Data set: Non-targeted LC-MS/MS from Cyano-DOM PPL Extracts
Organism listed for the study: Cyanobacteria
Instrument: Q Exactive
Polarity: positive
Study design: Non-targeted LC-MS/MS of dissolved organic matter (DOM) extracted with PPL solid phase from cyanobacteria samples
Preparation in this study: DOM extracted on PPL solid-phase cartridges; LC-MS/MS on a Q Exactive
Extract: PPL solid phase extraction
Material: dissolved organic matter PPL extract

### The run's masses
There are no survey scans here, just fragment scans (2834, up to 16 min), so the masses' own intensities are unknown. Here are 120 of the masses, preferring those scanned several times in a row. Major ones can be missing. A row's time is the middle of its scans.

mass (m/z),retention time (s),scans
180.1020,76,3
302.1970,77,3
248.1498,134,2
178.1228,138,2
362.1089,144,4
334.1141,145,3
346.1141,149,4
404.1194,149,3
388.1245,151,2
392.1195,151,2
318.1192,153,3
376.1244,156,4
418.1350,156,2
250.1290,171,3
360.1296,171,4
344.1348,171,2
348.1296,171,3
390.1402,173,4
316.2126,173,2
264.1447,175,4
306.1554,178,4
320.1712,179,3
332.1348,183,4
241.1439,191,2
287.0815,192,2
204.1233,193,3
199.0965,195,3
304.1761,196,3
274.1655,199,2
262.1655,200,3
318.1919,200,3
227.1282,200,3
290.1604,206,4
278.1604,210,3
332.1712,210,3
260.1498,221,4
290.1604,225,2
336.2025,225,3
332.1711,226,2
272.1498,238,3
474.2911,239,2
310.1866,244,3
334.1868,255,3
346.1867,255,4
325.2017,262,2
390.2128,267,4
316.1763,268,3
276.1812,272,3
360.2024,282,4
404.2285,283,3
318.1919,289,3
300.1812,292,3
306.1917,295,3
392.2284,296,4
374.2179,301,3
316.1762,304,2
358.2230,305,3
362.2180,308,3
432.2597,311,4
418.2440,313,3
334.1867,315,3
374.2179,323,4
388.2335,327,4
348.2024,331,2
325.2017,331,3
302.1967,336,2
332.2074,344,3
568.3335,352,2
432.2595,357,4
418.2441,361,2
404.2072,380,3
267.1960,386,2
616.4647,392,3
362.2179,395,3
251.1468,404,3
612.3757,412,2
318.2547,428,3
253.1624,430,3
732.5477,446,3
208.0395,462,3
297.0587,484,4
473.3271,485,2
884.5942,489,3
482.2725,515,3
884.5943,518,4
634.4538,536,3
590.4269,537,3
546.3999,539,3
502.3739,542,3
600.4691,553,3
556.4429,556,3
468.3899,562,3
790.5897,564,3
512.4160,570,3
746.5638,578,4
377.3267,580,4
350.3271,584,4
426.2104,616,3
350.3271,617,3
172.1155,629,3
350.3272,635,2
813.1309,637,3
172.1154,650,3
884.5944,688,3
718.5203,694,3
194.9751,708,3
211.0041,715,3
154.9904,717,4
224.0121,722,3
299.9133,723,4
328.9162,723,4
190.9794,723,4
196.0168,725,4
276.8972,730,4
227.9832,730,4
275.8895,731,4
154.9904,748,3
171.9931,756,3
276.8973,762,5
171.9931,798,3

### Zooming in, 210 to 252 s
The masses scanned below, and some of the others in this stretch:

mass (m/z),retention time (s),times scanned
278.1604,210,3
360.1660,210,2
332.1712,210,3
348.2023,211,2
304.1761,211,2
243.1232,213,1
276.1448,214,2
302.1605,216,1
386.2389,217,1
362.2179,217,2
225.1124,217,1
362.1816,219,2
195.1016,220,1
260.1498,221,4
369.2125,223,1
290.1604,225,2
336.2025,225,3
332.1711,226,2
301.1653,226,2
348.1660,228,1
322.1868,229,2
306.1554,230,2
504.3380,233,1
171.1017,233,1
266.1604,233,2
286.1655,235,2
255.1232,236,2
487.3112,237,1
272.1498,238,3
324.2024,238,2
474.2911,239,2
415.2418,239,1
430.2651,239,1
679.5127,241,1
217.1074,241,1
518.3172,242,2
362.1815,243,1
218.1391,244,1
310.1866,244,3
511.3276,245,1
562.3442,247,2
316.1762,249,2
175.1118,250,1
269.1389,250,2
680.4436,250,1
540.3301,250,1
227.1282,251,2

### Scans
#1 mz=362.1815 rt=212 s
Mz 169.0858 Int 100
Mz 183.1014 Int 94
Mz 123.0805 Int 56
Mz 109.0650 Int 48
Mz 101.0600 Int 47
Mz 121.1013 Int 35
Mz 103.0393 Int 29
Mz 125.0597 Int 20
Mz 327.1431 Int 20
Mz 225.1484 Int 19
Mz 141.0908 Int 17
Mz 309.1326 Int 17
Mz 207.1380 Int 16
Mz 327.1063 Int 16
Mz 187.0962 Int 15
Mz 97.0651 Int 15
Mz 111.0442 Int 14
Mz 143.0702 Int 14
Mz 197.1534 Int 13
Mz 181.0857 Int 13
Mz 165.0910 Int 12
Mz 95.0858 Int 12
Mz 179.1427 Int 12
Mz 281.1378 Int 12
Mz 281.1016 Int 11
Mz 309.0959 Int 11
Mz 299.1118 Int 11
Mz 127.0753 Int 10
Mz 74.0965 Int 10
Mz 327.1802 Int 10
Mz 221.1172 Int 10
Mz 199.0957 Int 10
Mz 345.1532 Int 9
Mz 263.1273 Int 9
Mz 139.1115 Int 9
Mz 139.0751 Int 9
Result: Best ion formula, uncertain: C16H28NO8+. Confidence 0.90.
Annotated peaks: m/z 95.0858 C7H11+; m/z 97.0651 C6H9O+; m/z 101.0600 C5H9O2+; m/z 103.0393 C4H7O3+; m/z 109.0650 C7H9O+; m/z 111.0442 C6H7O2+; m/z 121.1013 C9H13+; m/z 123.0805 C8H11O+; m/z 125.0597 C7H9O2+; m/z 127.0753 C7H11O2+; m/z 139.0751 C8H11O2+; m/z 139.1115 C9H15O+; m/z 141.0908 C8H13O2+; m/z 143.0702 C7H11O3+; m/z 165.0910 C10H13O2+ (loss of C6H15NO6); m/z 169.0858 C9H13O3+ (loss of C7H15NO5); m/z 179.1427 C12H19O+ (loss of C4H9NO7); m/z 181.0857 C10H13O3+ (loss of C6H15NO5); m/z 183.1014 C10H15O3+ (loss of C6H13NO5); m/z 187.0962 C9H15O4+ (loss of C7H13NO4); m/z 197.1534 C12H21O2+ (loss of C4H7NO6); m/z 199.0957 C10H15O4+ (loss of C6H13NO4); m/z 207.1380 C13H19O2+ (loss of C3H9NO6); m/z 221.1172 C13H17O3+; m/z 225.1484 C13H21O3+ (loss of C3H7NO5); m/z 263.1273 C15H19O4+; m/z 281.1016 C14H17O6+; m/z 281.1378 C15H21O5+; m/z 299.1118 C14H19O7+; m/z 309.1326 C16H21O6+ (loss of 2 H2O + NH3); m/z 327.1431 C16H23O7+ (loss of H2O + NH3); m/z 345.1532 C16H25O8+ (loss of NH3)

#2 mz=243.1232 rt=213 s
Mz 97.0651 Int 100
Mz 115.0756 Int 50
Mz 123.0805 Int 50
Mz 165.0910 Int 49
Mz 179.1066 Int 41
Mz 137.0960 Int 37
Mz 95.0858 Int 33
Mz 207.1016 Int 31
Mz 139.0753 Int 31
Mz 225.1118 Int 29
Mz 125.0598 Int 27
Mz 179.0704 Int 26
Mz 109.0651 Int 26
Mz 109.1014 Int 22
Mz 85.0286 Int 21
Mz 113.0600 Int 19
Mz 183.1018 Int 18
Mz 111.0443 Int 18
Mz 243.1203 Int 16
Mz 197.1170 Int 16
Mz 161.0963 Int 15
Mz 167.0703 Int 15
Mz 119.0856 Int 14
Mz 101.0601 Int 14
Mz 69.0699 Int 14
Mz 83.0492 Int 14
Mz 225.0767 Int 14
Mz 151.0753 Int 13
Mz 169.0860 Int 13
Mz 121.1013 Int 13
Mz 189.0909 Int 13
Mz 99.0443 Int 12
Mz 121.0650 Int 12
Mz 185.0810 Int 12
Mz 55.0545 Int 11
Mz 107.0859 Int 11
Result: Composition C12H19O5+; not identified further. Confidence 0.99.
Annotated peaks: m/z 55.0545 C4H7+ (loss of C8H12O5); m/z 69.0699 C5H9+ (loss of C7H10O5); m/z 83.0492 C5H7O+ (loss of C7H12O4); m/z 85.0286 C4H5O2+ (loss of C8H14O3); m/z 95.0858 C7H11+ (loss of C5H8O5); m/z 97.0651 C6H9O+ (loss of C6H10O4); m/z 99.0443 C5H7O2+ (loss of C7H12O3); m/z 101.0601 C5H9O2+ (loss of C7H10O3); m/z 107.0859 C8H11+ (loss of C4H8O5); m/z 109.0651 C7H9O+ (loss of C5H10O4); m/z 109.1014 C8H13+ (loss of C4H6O5); m/z 111.0443 C6H7O2+ (loss of C6H12O3); m/z 113.0600 C6H9O2+ (loss of C6H10O3); m/z 115.0756 C6H11O2+ (loss of C6H8O3); m/z 119.0856 C9H11+ (loss of C3H8O5); m/z 121.0650 C8H9O+ (loss of C4H10O4); m/z 121.1013 C9H13+ (loss of C3H6O5); m/z 123.0805 C8H11O+ (loss of C4H8O4); m/z 125.0598 C7H9O2+ (loss of C5H10O3); m/z 137.0960 C9H13O+ (loss of C3H6O4); m/z 139.0753 C8H11O2+ (loss of C4H8O3); m/z 151.0753 C9H11O2+ (loss of C3H8O3); m/z 161.0963 C11H13O+; m/z 165.0910 C10H13O2+ (loss of C2H6O3); m/z 167.0703 C9H11O3+ (loss of C3H8O2); m/z 169.0860 C9H13O3+ (loss of C3H6O2); m/z 179.0704 C10H11O3+; m/z 179.1066 C11H15O2+ (loss of CH2O2 + H2O); m/z 183.1018 C10H15O3+ (loss of C2H4O2); m/z 185.0810 C9H13O4+ (loss of C3H6O); m/z 189.0909 C12H13O2+ (loss of 3 H2O); m/z 197.1170 C11H17O3+ (loss of CH2O2); m/z 207.1016 C12H15O3+ (loss of 2 H2O); m/z 225.1118 C12H17O4+ (loss of H2O); m/z 243.1203 C12H19O5+ precursor

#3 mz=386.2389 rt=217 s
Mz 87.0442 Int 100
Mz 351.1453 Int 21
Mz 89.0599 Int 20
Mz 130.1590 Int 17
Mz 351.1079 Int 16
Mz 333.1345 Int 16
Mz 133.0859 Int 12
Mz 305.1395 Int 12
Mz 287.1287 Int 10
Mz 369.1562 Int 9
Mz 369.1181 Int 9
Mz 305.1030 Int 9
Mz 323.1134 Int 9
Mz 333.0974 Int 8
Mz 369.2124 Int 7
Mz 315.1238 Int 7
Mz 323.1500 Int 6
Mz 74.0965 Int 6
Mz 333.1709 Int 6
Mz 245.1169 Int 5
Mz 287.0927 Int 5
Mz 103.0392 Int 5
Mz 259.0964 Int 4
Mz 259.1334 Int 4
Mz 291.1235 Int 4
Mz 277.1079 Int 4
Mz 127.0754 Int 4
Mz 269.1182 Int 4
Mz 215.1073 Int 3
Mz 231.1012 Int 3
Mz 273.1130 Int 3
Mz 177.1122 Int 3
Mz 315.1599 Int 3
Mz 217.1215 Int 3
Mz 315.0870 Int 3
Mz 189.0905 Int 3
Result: Ion C16H36NO9+, likely [M+NH4]+ of C16H32O9; structure open. Confidence 0.90.
Annotated peaks: m/z 87.0442 C4H7O2+; m/z 89.0599 C4H9O2+; m/z 103.0392 C4H7O3+; m/z 133.0859 C6H13O3+; m/z 369.2124 C16H33O9+ (loss of NH3)

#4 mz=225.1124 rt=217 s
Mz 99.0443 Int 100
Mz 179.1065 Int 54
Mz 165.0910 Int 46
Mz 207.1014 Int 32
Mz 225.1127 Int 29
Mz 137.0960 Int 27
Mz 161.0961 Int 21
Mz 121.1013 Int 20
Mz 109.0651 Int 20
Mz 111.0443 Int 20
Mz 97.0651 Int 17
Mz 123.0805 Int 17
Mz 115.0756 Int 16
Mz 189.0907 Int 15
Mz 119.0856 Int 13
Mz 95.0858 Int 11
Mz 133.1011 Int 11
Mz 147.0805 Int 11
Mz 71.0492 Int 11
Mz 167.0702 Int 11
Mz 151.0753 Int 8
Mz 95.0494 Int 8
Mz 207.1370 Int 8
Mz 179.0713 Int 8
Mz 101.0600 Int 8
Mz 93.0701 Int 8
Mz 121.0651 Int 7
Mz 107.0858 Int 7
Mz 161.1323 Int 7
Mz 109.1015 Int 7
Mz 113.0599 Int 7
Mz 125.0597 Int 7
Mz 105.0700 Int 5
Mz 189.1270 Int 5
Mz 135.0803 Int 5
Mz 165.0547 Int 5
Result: Composition C12H17O4+; not identified further. Confidence 1.00.
Annotated peaks: m/z 71.0492 C4H7O+ (loss of C8H10O3); m/z 93.0701 C7H9+ (loss of C5H8O4); m/z 95.0494 C6H7O+ (loss of C6H10O3); m/z 95.0858 C7H11+ (loss of C5H6O4); m/z 97.0651 C6H9O+ (loss of C6H8O3); m/z 99.0443 C5H7O2+ (loss of C7H10O2); m/z 101.0600 C5H9O2+ (loss of C7H8O2); m/z 105.0700 C8H9+ (loss of C4H8O4); m/z 107.0858 C8H11+ (loss of C4H6O4); m/z 109.0651 C7H9O+ (loss of C5H8O3); m/z 109.1015 C8H13+ (loss of C4H4O4); m/z 111.0443 C6H7O2+ (loss of C6H10O2); m/z 113.0599 C6H9O2+ (loss of C6H8O2); m/z 115.0756 C6H11O2+ (loss of C6H6O2); m/z 119.0856 C9H11+ (loss of C3H6O4); m/z 121.0651 C8H9O+ (loss of C4H8O3); m/z 121.1013 C9H13+ (loss of C3H4O4); m/z 123.0805 C8H11O+ (loss of C4H6O3); m/z 125.0597 C7H9O2+ (loss of C5H8O2); m/z 133.1011 C10H13+ (loss of C2H4O4); m/z 135.0803 C9H11O+ (loss of C3H6O3); m/z 137.0960 C9H13O+ (loss of C3H4O3); m/z 147.0805 C10H11O+ (loss of C2H6O3); m/z 151.0753 C9H11O2+ (loss of C3H6O2); m/z 161.0961 C11H13O+ (loss of CH2O2 + H2O); m/z 165.0547 C9H9O3+ (loss of C3H8O); m/z 165.0910 C10H13O2+ (loss of C2H4O2); m/z 167.0702 C9H11O3+ (loss of C3H6O); m/z 179.0713 C10H11O3+ (loss of C2H6O); m/z 179.1065 C11H15O2+ (loss of CH2O2); m/z 189.0907 C12H13O2+ (loss of 2 H2O); m/z 207.1014 C12H15O3+ (loss of H2O); m/z 225.1127 C12H17O4+ precursor

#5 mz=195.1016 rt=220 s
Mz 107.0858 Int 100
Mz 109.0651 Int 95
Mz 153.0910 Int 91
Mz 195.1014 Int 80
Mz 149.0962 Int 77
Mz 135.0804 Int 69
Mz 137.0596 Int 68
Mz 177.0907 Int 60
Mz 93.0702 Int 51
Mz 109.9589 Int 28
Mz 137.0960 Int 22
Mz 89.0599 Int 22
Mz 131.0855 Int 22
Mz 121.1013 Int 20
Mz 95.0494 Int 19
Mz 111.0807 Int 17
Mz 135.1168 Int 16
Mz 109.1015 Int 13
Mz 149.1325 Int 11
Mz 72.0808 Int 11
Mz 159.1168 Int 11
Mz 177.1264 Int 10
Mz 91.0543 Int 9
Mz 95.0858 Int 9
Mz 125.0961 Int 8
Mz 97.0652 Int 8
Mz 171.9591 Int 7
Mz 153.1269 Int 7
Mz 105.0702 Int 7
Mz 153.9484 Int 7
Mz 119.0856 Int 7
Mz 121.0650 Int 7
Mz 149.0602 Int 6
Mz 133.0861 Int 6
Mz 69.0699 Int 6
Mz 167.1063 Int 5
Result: Composition C11H15O3+; not identified further. Confidence 1.00.
Annotated peaks: m/z 69.0699 C5H9+ (loss of C6H6O3); m/z 91.0543 C7H7+ (loss of C4H8O3); m/z 93.0702 C7H9+ (loss of C4H6O3); m/z 95.0494 C6H7O+ (loss of C5H8O2); m/z 95.0858 C7H11+ (loss of C4H4O3); m/z 97.0652 C6H9O+ (loss of C5H6O2); m/z 105.0702 C8H9+ (loss of C3H6O3); m/z 107.0858 C8H11+ (loss of C3H4O3); m/z 109.0651 C7H9O+ (loss of C4H6O2); m/z 109.1015 C8H13+ (loss of C3H2O3); m/z 111.0807 C7H11O+ (loss of C4H4O2); m/z 119.0856 C9H11+ (loss of C2H4O3); m/z 121.0650 C8H9O+ (loss of C3H6O2); m/z 121.1013 C9H13+ (loss of C2H2O3); m/z 125.0961 C8H13O+ (loss of C3H2O2); m/z 131.0855 C10H11+ (loss of CH2O2 + H2O); m/z 135.0804 C9H11O+ (loss of C2H4O2); m/z 137.0596 C8H9O2+ (loss of C3H6O); m/z 137.0960 C9H13O+ (loss of C2H2O2); m/z 149.0602 C9H9O2+ (loss of C2H6O); m/z 149.0962 C10H13O+ (loss of CH2O2); m/z 153.0910 C9H13O2+ (loss of C2H2O); m/z 167.1063 C10H15O2+ (loss of CO); m/z 177.0907 C11H13O2+ (loss of H2O); m/z 195.1014 C11H15O3+ precursor

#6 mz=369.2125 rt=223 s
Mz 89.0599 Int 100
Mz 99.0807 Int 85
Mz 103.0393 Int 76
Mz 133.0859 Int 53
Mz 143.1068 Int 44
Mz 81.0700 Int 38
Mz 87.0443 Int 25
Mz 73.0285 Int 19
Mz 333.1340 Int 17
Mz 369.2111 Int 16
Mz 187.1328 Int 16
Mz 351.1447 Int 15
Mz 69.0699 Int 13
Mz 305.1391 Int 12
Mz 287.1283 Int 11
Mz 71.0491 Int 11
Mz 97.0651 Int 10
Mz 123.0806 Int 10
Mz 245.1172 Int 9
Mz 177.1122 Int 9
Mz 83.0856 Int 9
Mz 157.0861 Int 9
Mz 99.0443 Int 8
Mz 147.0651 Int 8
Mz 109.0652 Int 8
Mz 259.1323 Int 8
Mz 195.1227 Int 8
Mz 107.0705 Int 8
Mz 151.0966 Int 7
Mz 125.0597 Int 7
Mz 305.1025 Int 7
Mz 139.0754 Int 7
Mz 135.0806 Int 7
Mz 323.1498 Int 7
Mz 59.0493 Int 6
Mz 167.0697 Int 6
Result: Ion C16H33O9+, likely [M+H]+ of C16H32O9; structure open. Confidence 0.96.
Annotated peaks: m/z 59.0493 C3H7O+; m/z 69.0699 C5H9+; m/z 71.0491 C4H7O+; m/z 73.0285 C3H5O2+; m/z 81.0700 C6H9+; m/z 83.0856 C6H11+; m/z 87.0443 C4H7O2+; m/z 89.0599 C4H9O2+; m/z 97.0651 C6H9O+; m/z 99.0443 C5H7O2+; m/z 99.0807 C6H11O+; m/z 103.0393 C4H7O3+; m/z 107.0705 C4H11O3+; m/z 109.0652 C7H9O+; m/z 123.0806 C8H11O+; m/z 125.0597 C7H9O2+; m/z 133.0859 C6H13O3+; m/z 135.0806 C9H11O+; m/z 139.0754 C8H11O2+; m/z 143.1068 C8H15O2+; m/z 147.0651 C6H11O4+; m/z 151.0966 C6H15O4+; m/z 157.0861 C8H13O3+; m/z 167.0697 C9H11O3+; m/z 177.1122 C8H17O4+ (loss of C8H16O5); m/z 187.1328 C10H19O3+ (loss of C6H14O6); m/z 195.1227 C8H19O5+ (loss of C8H14O4); m/z 369.2111 C16H33O9+ precursor

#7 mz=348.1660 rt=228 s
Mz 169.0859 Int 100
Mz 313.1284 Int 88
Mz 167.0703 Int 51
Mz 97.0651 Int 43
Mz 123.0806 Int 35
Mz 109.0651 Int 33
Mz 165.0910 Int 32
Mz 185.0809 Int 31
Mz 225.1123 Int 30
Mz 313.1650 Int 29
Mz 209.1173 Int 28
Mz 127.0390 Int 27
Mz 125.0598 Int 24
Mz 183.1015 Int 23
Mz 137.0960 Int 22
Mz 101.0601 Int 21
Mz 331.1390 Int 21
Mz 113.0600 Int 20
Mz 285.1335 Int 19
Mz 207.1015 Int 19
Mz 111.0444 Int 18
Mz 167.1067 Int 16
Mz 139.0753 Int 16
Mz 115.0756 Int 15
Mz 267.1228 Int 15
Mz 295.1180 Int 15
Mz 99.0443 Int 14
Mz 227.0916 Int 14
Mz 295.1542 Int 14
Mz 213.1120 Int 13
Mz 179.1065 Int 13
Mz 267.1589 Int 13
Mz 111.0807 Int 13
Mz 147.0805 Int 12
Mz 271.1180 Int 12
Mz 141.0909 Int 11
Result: Ion C15H26NO8+, likely [M+NH4]+ of C15H22O8; structure open. Confidence 0.99.
Annotated peaks: m/z 97.0651 C6H9O+; m/z 99.0443 C5H7O2+; m/z 101.0601 C5H9O2+; m/z 109.0651 C7H9O+; m/z 111.0444 C6H7O2+; m/z 111.0807 C7H11O+; m/z 113.0600 C6H9O2+; m/z 115.0756 C6H11O2+; m/z 123.0806 C8H11O+; m/z 125.0598 C7H9O2+; m/z 127.0390 C6H7O3+; m/z 137.0960 C9H13O+; m/z 139.0753 C8H11O2+; m/z 141.0909 C8H13O2+; m/z 147.0805 C10H11O+; m/z 165.0910 C10H13O2+ (loss of C5H13NO6); m/z 167.0703 C9H11O3+ (loss of C6H15NO5); m/z 167.1067 C10H15O2+ (loss of C5H11NO6); m/z 169.0859 C9H13O3+ (loss of C6H13NO5); m/z 179.1065 C11H15O2+ (loss of C4H11NO6); m/z 183.1015 C10H15O3+ (loss of C5H11NO5); m/z 185.0809 C9H13O4+ (loss of C6H13NO4); m/z 207.1015 C12H15O3+; m/z 209.1173 C12H17O3+ (loss of C3H9NO5); m/z 213.1120 C11H17O4+ (loss of C4H9NO4); m/z 225.1123 C12H17O4+ (loss of C3H9NO4); m/z 227.0916 C11H15O5+ (loss of C4H11NO3); m/z 267.1228 C14H19O5+; m/z 271.1180 C13H19O6+ (loss of C2H7NO2); m/z 285.1335 C14H21O6+ (loss of CH5NO2); m/z 295.1180 C15H19O6+ (loss of 2 H2O + NH3); m/z 313.1284 C15H21O7+ (loss of H2O + NH3); m/z 331.1390 C15H23O8+ (loss of NH3)

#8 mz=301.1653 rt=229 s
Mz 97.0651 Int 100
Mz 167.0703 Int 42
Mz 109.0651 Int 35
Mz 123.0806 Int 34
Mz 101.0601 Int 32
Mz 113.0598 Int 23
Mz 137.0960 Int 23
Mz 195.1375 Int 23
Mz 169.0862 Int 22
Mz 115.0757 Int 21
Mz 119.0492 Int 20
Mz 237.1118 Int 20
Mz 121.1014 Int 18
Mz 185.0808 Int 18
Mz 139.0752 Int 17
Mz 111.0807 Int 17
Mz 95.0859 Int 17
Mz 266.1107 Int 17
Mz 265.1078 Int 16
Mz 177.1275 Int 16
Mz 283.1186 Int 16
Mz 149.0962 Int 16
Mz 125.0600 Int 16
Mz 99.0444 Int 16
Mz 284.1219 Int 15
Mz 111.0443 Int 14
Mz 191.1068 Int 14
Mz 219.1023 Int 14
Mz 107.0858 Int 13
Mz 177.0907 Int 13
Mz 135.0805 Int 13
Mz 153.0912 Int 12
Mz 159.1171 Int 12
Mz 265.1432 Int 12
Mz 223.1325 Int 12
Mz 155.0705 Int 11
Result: Composition C15H25O6+; not identified further. Confidence 1.00.
Annotated peaks: m/z 95.0859 C7H11+; m/z 97.0651 C6H9O+; m/z 99.0444 C5H7O2+; m/z 101.0601 C5H9O2+; m/z 107.0858 C8H11+ (loss of C7H14O6); m/z 109.0651 C7H9O+ (loss of C8H16O5); m/z 111.0443 C6H7O2+ (loss of C9H18O4); m/z 111.0807 C7H11O+ (loss of C8H14O5); m/z 113.0598 C6H9O2+ (loss of C9H16O4); m/z 115.0757 C6H11O2+ (loss of C9H14O4); m/z 119.0492 C8H7O+; m/z 121.1014 C9H13+ (loss of C6H12O6); m/z 123.0806 C8H11O+ (loss of C7H14O5); m/z 125.0600 C7H9O2+ (loss of C8H16O4); m/z 135.0805 C9H11O+ (loss of C6H14O5); m/z 137.0960 C9H13O+ (loss of C6H12O5); m/z 139.0752 C8H11O2+ (loss of C7H14O4); m/z 149.0962 C10H13O+ (loss of C5H12O5); m/z 153.0912 C9H13O2+ (loss of C6H12O4); m/z 155.0705 C8H11O3+ (loss of C7H14O3); m/z 159.1171 C12H15+; m/z 167.0703 C9H11O3+ (loss of C6H14O3); m/z 169.0862 C9H13O3+ (loss of C6H12O3); m/z 177.1275 C12H17O+ (loss of C3H8O5); m/z 185.0808 C9H13O4+ (loss of C6H12O2); m/z 191.1068 C12H15O2+; m/z 195.1375 C12H19O2+ (loss of C3H6O4); m/z 219.1023 C13H15O3+; m/z 223.1325 C13H19O3+ (loss of C2H6O3); m/z 237.1118 C13H17O4+; m/z 265.1432 C15H21O4+ (loss of 2 H2O)

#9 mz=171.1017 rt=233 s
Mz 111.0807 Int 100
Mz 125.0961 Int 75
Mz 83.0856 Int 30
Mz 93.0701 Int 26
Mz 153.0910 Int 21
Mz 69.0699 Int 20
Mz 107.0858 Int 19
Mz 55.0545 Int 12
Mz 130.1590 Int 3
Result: Composition C9H15O3+; not identified further. Confidence 1.00.
Annotated peaks: m/z 55.0545 C4H7+ (loss of C5H8O3); m/z 69.0699 C5H9+ (loss of C4H6O3); m/z 83.0856 C6H11+ (loss of C3H4O3); m/z 93.0701 C7H9+ (loss of C2H6O3); m/z 107.0858 C8H11+ (loss of CH2O2 + H2O); m/z 111.0807 C7H11O+ (loss of C2H4O2); m/z 125.0961 C8H13O+ (loss of CH2O2); m/z 153.0910 C9H13O2+ (loss of H2O)

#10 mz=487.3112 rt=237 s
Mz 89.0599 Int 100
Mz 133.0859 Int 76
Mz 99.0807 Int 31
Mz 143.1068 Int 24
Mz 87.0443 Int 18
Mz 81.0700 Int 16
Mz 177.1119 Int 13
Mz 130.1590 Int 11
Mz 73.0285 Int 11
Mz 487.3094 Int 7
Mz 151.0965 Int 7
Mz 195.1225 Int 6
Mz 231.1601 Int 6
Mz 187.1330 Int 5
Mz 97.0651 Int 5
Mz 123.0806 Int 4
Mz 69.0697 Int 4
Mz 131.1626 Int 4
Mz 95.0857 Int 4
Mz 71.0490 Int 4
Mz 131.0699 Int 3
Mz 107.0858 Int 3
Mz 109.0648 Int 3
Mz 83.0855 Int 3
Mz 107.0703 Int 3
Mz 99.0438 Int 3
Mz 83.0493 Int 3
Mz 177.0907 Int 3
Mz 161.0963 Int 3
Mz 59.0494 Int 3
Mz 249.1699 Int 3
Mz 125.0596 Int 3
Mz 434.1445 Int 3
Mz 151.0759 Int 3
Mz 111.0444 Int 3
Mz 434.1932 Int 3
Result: Composition C22H47O11+; not identified further. Confidence 0.98. Likely class: Organooxygen compounds.
Annotated peaks: m/z 69.0697 C5H9+; m/z 73.0285 C3H5O2+; m/z 81.0700 C6H9+; m/z 87.0443 C4H7O2+; m/z 89.0599 C4H9O2+; m/z 95.0857 C7H11+; m/z 97.0651 C6H9O+; m/z 99.0807 C6H11O+; m/z 123.0806 C8H11O+; m/z 133.0859 C6H13O3+; m/z 143.1068 C8H15O2+; m/z 151.0965 C6H15O4+; m/z 177.1119 C8H17O4+; m/z 187.1330 C10H19O3+; m/z 195.1225 C8H19O5+; m/z 231.1601 C12H23O4+; m/z 487.3094 C22H47O11+ precursor

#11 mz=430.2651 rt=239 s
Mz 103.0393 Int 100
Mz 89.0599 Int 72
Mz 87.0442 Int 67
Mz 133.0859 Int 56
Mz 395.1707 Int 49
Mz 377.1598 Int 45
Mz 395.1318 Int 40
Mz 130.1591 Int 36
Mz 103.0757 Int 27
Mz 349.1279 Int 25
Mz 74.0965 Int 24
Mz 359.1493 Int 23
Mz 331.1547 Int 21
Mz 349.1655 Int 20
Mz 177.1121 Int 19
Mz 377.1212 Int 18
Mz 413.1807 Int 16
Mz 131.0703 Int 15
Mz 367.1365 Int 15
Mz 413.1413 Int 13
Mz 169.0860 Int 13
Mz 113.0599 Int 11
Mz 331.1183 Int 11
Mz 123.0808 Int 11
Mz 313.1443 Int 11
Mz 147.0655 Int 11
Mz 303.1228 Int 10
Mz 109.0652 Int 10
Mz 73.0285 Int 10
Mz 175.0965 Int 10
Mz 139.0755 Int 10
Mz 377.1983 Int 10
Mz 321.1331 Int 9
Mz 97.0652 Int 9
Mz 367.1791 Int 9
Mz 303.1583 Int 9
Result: Composition C18H40NO10+; not identified further. Confidence 0.98.
Annotated peaks: m/z 73.0285 C3H5O2+; m/z 87.0442 C4H7O2+; m/z 89.0599 C4H9O2+; m/z 97.0652 C6H9O+; m/z 103.0393 C4H7O3+; m/z 103.0757 C5H11O2+; m/z 109.0652 C7H9O+; m/z 113.0599 C6H9O2+; m/z 123.0808 C8H11O+; m/z 131.0703 C6H11O3+; m/z 133.0859 C6H13O3+; m/z 139.0755 C8H11O2+; m/z 147.0655 C6H11O4+; m/z 169.0860 C9H13O3+; m/z 175.0965 C8H15O4+; m/z 177.1121 C8H17O4+

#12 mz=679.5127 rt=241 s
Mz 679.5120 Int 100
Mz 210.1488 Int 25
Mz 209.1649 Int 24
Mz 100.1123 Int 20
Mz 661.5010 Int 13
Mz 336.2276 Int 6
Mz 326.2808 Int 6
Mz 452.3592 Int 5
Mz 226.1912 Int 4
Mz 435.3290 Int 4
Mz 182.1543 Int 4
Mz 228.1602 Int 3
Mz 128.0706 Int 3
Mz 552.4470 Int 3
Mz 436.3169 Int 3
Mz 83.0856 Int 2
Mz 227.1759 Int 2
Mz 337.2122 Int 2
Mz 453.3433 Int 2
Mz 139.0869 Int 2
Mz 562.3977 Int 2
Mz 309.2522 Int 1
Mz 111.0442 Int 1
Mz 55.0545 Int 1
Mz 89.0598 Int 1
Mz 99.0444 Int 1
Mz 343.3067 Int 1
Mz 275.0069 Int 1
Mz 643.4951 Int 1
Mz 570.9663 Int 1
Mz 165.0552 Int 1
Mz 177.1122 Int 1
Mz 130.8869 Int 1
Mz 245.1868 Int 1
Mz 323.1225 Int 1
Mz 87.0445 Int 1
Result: [M+H]+ of C36H66N6O6; a weak lead is O=C1CCCCC(=O)NCCCCCCNC(=O)CCCCC(=O)NCCCCCCNC(=O)CCCCC(=O)NCCCCCCN1 or something close to it. Confidence 0.51. Likely class: Lactams.
Chance of each structure for C36H66N6O6 [M+H]+: O=C1CCCCC(=O)NCCCCCCNC(=O)CCCCC(=O)NCCCCCCNC(=O)CCCCC(=O)NCCCCCCN1 0.35; something else 0.65
Annotated peaks: m/z 55.0545 C4H7+; m/z 83.0856 C6H11+; m/z 99.0444 C5H7O2+; m/z 100.1123 C6H14N+; m/z 111.0442 C6H7O2+; m/z 128.0706 C6H10NO2+; m/z 139.0869 C7H11N2O+; m/z 182.1543 C11H20NO+; m/z 209.1649 C12H21N2O+; m/z 210.1488 C12H20NO2+; m/z 226.1912 C12H24N3O+; m/z 227.1759 C12H23N2O2+; m/z 228.1602 C12H22NO3+; m/z 326.2808 C18H36N3O2+; m/z 336.2276 C18H30N3O3+; m/z 343.3067 C18H39N4O2+; m/z 435.3290 C19H43N6O5+; m/z 436.3169 C24H42N3O4+; m/z 452.3592 C24H46N5O3+; m/z 453.3433 C24H45N4O4+; m/z 552.4470 C30H58N5O4+ (loss of C6H9NO2); m/z 562.3977 C30H52N5O5+ (loss of C6H15NO); m/z 661.5010 C36H65N6O5+ (loss of H2O); m/z 679.5120 C36H67N6O6+ precursor

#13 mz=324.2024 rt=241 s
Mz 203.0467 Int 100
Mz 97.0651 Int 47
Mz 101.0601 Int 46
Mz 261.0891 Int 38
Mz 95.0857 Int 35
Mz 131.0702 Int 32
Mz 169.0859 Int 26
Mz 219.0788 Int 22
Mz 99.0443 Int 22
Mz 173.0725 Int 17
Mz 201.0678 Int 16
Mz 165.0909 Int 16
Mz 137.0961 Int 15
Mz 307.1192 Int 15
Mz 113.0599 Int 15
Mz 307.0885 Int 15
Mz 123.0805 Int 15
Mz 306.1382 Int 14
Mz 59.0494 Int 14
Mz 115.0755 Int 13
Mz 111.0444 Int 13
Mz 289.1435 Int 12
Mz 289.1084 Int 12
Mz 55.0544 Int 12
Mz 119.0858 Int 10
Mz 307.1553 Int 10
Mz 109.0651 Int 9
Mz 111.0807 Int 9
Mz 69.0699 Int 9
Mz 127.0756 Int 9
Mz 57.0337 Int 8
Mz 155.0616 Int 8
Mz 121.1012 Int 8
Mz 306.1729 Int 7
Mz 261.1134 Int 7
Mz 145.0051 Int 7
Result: Ion C14H30NO7+, likely [M+NH4]+ of C14H26O7; structure open. A better scan would help confirm this. Confidence 0.76.
Annotated peaks: m/z 55.0544 C4H7+; m/z 57.0337 C3H5O+; m/z 59.0494 C3H7O+; m/z 69.0699 C5H9+; m/z 95.0857 C7H11+; m/z 97.0651 C6H9O+; m/z 99.0443 C5H7O2+; m/z 101.0601 C5H9O2+; m/z 109.0651 C7H9O+; m/z 111.0444 C6H7O2+; m/z 111.0807 C7H11O+; m/z 113.0599 C6H9O2+; m/z 115.0755 C6H11O2+; m/z 119.0858 C9H11+; m/z 121.1012 C9H13+; m/z 123.0805 C8H11O+; m/z 127.0756 C7H11O2+; m/z 131.0702 C6H11O3+ (loss of C8H19NO4); m/z 137.0961 C9H13O+; m/z 165.0909 C10H13O2+; m/z 169.0859 C9H13O3+

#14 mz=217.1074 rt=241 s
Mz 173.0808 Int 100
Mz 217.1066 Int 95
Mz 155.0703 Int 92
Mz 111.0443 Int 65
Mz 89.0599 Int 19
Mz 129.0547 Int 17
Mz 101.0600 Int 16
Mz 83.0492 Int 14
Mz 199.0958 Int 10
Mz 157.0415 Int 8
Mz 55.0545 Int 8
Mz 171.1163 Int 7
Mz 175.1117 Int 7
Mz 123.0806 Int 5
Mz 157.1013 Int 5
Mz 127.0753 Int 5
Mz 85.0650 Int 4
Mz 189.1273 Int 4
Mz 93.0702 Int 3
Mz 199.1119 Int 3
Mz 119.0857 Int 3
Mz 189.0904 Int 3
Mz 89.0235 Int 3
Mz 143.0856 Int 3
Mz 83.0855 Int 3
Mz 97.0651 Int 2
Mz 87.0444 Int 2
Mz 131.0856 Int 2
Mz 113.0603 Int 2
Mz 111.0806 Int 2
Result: [M+H]+ of C10H16O5; a weak lead is Lactone G (AA-DEG), O=C1CCCCC(=O)OCCOCCO1 or something close to it. Confidence 0.61.
Chance of each structure for C10H16O5 [M+H]+: Lactone G (AA-DEG), O=C1CCCCC(=O)OCCOCCO1 0.30; something else 0.70
Annotated peaks: m/z 55.0545 C4H7+ (loss of C6H10O5); m/z 83.0492 C5H7O+ (loss of C5H10O4); m/z 89.0599 C4H9O2+ (loss of C6H8O3); m/z 101.0600 C5H9O2+ (loss of C5H8O3); m/z 111.0443 C6H7O2+ (loss of C4H10O3); m/z 123.0806 C8H11O+ (loss of C2H6O4); m/z 127.0753 C7H11O2+ (loss of C3H6O3); m/z 129.0547 C6H9O3+ (loss of C4H8O2); m/z 155.0703 C8H11O3+ (loss of C2H6O2); m/z 173.0808 C8H13O4+ (loss of C2H4O); m/z 199.0958 C10H15O4+ (loss of H2O); m/z 217.1066 C10H17O5+ precursor

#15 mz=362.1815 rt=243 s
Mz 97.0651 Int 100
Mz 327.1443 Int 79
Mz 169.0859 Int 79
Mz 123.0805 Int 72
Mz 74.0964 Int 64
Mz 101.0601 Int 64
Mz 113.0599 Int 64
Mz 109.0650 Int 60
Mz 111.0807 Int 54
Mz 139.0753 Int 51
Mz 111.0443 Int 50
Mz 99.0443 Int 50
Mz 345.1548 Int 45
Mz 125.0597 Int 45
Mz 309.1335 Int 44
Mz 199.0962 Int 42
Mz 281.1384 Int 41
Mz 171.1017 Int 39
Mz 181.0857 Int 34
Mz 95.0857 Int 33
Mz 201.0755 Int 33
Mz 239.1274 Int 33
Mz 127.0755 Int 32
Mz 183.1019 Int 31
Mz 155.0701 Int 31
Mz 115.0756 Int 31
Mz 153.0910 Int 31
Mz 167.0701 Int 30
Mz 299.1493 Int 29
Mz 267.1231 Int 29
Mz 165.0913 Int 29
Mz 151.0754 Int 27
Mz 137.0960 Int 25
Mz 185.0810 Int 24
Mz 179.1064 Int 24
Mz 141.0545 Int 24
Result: Composition C16H28NO8+; not identified further. Confidence 0.98.
Annotated peaks: m/z 95.0857 C7H11+; m/z 97.0651 C6H9O+; m/z 99.0443 C5H7O2+; m/z 101.0601 C5H9O2+; m/z 109.0650 C7H9O+; m/z 111.0443 C6H7O2+; m/z 111.0807 C7H11O+; m/z 113.0599 C6H9O2+; m/z 115.0756 C6H11O2+; m/z 123.0805 C8H11O+; m/z 125.0597 C7H9O2+; m/z 127.0755 C7H11O2+; m/z 137.0960 C9H13O+; m/z 139.0753 C8H11O2+; m/z 141.0545 C7H9O3+; m/z 151.0754 C9H11O2+; m/z 153.0910 C9H13O2+; m/z 155.0701 C8H11O3+; m/z 165.0913 C10H13O2+ (loss of C6H15NO6); m/z 167.0701 C9H11O3+ (loss of C7H17NO5); m/z 169.0859 C9H13O3+ (loss of C7H15NO5); m/z 171.1017 C9H15O3+ (loss of C7H13NO5); m/z 179.1064 C11H15O2+ (loss of C5H13NO6); m/z 181.0857 C10H13O3+ (loss of C6H15NO5); m/z 183.1019 C10H15O3+ (loss of C6H13NO5); m/z 185.0810 C9H13O4+ (loss of C7H15NO4); m/z 199.0962 C10H15O4+ (loss of C6H13NO4); m/z 201.0755 C9H13O5+ (loss of C7H15NO3); m/z 239.1274 C13H19O4+ (loss of C3H9NO4); m/z 267.1231 C14H19O5+; m/z 281.1384 C15H21O5+; m/z 299.1493 C15H23O6+ (loss of CH5NO2); m/z 309.1335 C16H21O6+ (loss of 2 H2O + NH3); m/z 327.1443 C16H23O7+ (loss of H2O + NH3); m/z 345.1548 C16H25O8+ (loss of NH3)

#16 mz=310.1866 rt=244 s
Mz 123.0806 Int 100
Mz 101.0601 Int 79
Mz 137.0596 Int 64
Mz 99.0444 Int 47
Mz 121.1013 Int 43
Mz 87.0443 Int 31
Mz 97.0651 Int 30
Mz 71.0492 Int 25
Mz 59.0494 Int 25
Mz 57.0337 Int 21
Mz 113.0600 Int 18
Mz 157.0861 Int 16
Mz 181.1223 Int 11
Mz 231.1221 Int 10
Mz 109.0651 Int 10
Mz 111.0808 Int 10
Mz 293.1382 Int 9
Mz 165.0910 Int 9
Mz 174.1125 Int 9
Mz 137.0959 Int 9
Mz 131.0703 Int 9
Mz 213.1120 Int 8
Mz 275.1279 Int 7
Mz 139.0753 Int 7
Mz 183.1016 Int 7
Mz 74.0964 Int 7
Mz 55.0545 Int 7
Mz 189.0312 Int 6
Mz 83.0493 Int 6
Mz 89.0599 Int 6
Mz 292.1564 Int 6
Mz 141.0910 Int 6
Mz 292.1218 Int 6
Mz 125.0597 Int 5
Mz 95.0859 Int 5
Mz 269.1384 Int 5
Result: Ion C13H28NO7+, likely [M+NH4]+ of C13H24O7; structure open. Confidence 0.87.
Annotated peaks: m/z 55.0545 C4H7+; m/z 57.0337 C3H5O+; m/z 59.0494 C3H7O+; m/z 71.0492 C4H7O+; m/z 83.0493 C5H7O+; m/z 87.0443 C4H7O2+; m/z 89.0599 C4H9O2+; m/z 95.0859 C7H11+; m/z 97.0651 C6H9O+; m/z 99.0444 C5H7O2+; m/z 101.0601 C5H9O2+; m/z 109.0651 C7H9O+; m/z 111.0808 C7H11O+; m/z 113.0600 C6H9O2+; m/z 121.1013 C9H13+; m/z 123.0806 C8H11O+; m/z 125.0597 C7H9O2+; m/z 131.0703 C6H11O3+ (loss of C7H17NO4); m/z 137.0596 C8H9O2+; m/z 137.0959 C9H13O+; m/z 139.0753 C8H11O2+; m/z 141.0910 C8H13O2+; m/z 157.0861 C8H13O3+; m/z 165.0910 C10H13O2+; m/z 174.1125 C8H16NO3+ (loss of C5H12O4); m/z 181.1223 C11H17O2+; m/z 183.1016 C10H15O3+; m/z 213.1120 C11H17O4+; m/z 231.1221 C11H19O5+

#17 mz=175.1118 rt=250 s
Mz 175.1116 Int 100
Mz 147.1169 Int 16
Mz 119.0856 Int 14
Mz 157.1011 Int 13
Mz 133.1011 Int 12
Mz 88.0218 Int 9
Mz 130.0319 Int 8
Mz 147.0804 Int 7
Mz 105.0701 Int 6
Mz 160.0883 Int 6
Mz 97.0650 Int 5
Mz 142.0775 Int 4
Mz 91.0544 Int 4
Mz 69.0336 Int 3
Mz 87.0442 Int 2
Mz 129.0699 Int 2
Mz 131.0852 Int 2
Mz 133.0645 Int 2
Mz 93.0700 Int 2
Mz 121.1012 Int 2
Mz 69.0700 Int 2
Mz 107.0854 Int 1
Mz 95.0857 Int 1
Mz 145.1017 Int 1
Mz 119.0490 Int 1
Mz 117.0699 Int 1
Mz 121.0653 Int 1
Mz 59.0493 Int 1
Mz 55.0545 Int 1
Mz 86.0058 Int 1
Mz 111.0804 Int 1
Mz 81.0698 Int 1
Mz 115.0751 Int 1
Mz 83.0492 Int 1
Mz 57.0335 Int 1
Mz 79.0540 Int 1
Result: Composition C12H15O+; not identified further. Confidence 1.00.
Annotated peaks: m/z 55.0545 C4H7+ (loss of C8H8O); m/z 57.0335 C3H5O+ (loss of C9H10); m/z 59.0493 C3H7O+ (loss of C9H8); m/z 69.0336 C4H5O+ (loss of C8H10); m/z 69.0700 C5H9+ (loss of C7H6O); m/z 79.0540 C6H7+ (loss of C6H8O); m/z 81.0698 C6H9+ (loss of C6H6O); m/z 83.0492 C5H7O+ (loss of C7H8); m/z 91.0544 C7H7+ (loss of C5H8O); m/z 93.0700 C7H9+ (loss of C5H6O); m/z 95.0857 C7H11+ (loss of C5H4O); m/z 97.0650 C6H9O+ (loss of C6H6); m/z 105.0701 C8H9+ (loss of C4H6O); m/z 107.0854 C8H11+ (loss of C4H4O); m/z 111.0804 C7H11O+ (loss of C5H4); m/z 117.0699 C9H9+ (loss of C3H6O); m/z 119.0490 C8H7O+ (loss of C4H8); m/z 119.0856 C9H11+ (loss of C3H4O); m/z 121.0653 C8H9O+ (loss of C4H6); m/z 121.1012 C9H13+ (loss of C3H2O); m/z 129.0699 C10H9+ (loss of C2H6O); m/z 131.0852 C10H11+ (loss of C2H4O); m/z 133.0645 C9H9O+ (loss of C3H6); m/z 133.1011 C10H13+ (loss of C2H2O); m/z 142.0775 C11H10+•; m/z 145.1017 C11H13+ (loss of CH2O); m/z 147.0804 C10H11O+ (loss of C2H4); m/z 147.1169 C11H15+ (loss of CO); m/z 157.1011 C12H13+ (loss of H2O); m/z 160.0883 C11H12O+•; m/z 175.1116 C12H15O+ precursor

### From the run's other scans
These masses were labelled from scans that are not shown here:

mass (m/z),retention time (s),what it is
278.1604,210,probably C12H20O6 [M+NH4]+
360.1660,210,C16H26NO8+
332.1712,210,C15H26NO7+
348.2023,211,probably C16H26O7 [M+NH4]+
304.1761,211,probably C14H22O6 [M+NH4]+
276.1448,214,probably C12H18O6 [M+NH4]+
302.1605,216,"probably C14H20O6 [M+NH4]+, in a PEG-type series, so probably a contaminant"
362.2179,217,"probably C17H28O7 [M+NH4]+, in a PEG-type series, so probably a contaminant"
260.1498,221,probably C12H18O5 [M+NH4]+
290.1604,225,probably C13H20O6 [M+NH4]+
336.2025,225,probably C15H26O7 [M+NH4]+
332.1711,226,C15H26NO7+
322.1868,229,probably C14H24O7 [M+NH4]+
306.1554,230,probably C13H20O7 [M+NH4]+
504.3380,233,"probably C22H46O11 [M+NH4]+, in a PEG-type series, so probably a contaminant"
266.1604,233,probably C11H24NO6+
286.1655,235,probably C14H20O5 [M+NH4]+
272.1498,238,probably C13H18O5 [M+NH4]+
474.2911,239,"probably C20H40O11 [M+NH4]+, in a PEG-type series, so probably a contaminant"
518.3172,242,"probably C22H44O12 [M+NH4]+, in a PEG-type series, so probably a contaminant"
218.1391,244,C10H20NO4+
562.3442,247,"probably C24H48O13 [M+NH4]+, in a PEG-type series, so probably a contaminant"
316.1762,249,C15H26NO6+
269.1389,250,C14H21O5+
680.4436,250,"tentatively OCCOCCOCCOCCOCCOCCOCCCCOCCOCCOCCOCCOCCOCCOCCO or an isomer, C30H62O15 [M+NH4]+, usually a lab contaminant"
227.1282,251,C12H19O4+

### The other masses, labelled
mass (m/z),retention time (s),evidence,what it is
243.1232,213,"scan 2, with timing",probably [M+H-H2O]+ of the molecule that gives 278.1604 (C12H20O6)
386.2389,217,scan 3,"probably C16H32O9 [M+NH4]+, in a PEG-type series, so probably a contaminant"
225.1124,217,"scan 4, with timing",probably [M+H-H2O]+ of the molecule that gives 260.1498 (C12H18O5)
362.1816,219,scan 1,tentatively C16H28NO8+
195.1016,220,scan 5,C11H15O3+
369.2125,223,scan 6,probably C16H32O9 [M+H]+
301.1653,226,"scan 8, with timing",probably [M+H-H2O]+ of the molecule that gives 336.2025 (C15H26O7)
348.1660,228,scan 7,probably C15H22O8 [M+NH4]+
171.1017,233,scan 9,C9H15O3+
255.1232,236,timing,probably [M+H]+ of the molecule that gives 272.1498 (C13H18O5)
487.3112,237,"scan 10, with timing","probably [M+H]+ of the molecule that gives 504.3380 (C22H46O11), in a PEG-type series, so probably a contaminant"
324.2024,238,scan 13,probably C14H26O7 [M+NH4]+
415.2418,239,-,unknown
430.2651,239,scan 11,"C18H40NO10+, in a PEG-type series, so probably a contaminant"
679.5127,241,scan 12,"tentatively O=C1CCCCC(=O)NCCCCCCNC(=O)CCCCC(=O)NCCCCCCNC(=O)CCCCC(=O)NCCCCCCN1 or an isomer, C36H66N6O6 [M+H]+, usually a lab contaminant"
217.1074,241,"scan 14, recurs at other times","tentatively Lactone G (AA-DEG) or an isomer, C10H16O5 [M+H]+, usually a lab contaminant (perhaps background, or a peak's tail)"
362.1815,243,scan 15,C16H28NO8+
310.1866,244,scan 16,probably C13H24O7 [M+NH4]+
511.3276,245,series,"probably an ethoxylated polymer, one of a series 44.026 Da apart in neutral mass"
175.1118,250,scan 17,C12H15O+
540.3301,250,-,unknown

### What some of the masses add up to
- At 210 s, 2 masses probably come from one molecule, C12H20O6: 278.1604 [M+NH4]+ and 243.1232 [M+H-H2O]+.
- At 221 s, 2 masses probably come from one molecule, C12H18O5: 260.1498 [M+NH4]+ and 225.1124 [M+H-H2O]+.
- At 225 s, 2 masses probably come from one molecule, C15H26O7: 336.2025 [M+NH4]+ and 301.1653 [M+H-H2O]+.
- At 233 s, 2 masses probably come from one molecule, C22H46O11, in a PEG-type series, so probably a contaminant: 504.3380 [M+NH4]+ and 487.3112 [M+H]+.
- At 238 s, 2 masses probably come from one molecule, C13H18O5: 272.1498 [M+NH4]+ and 255.1232 [M+H]+.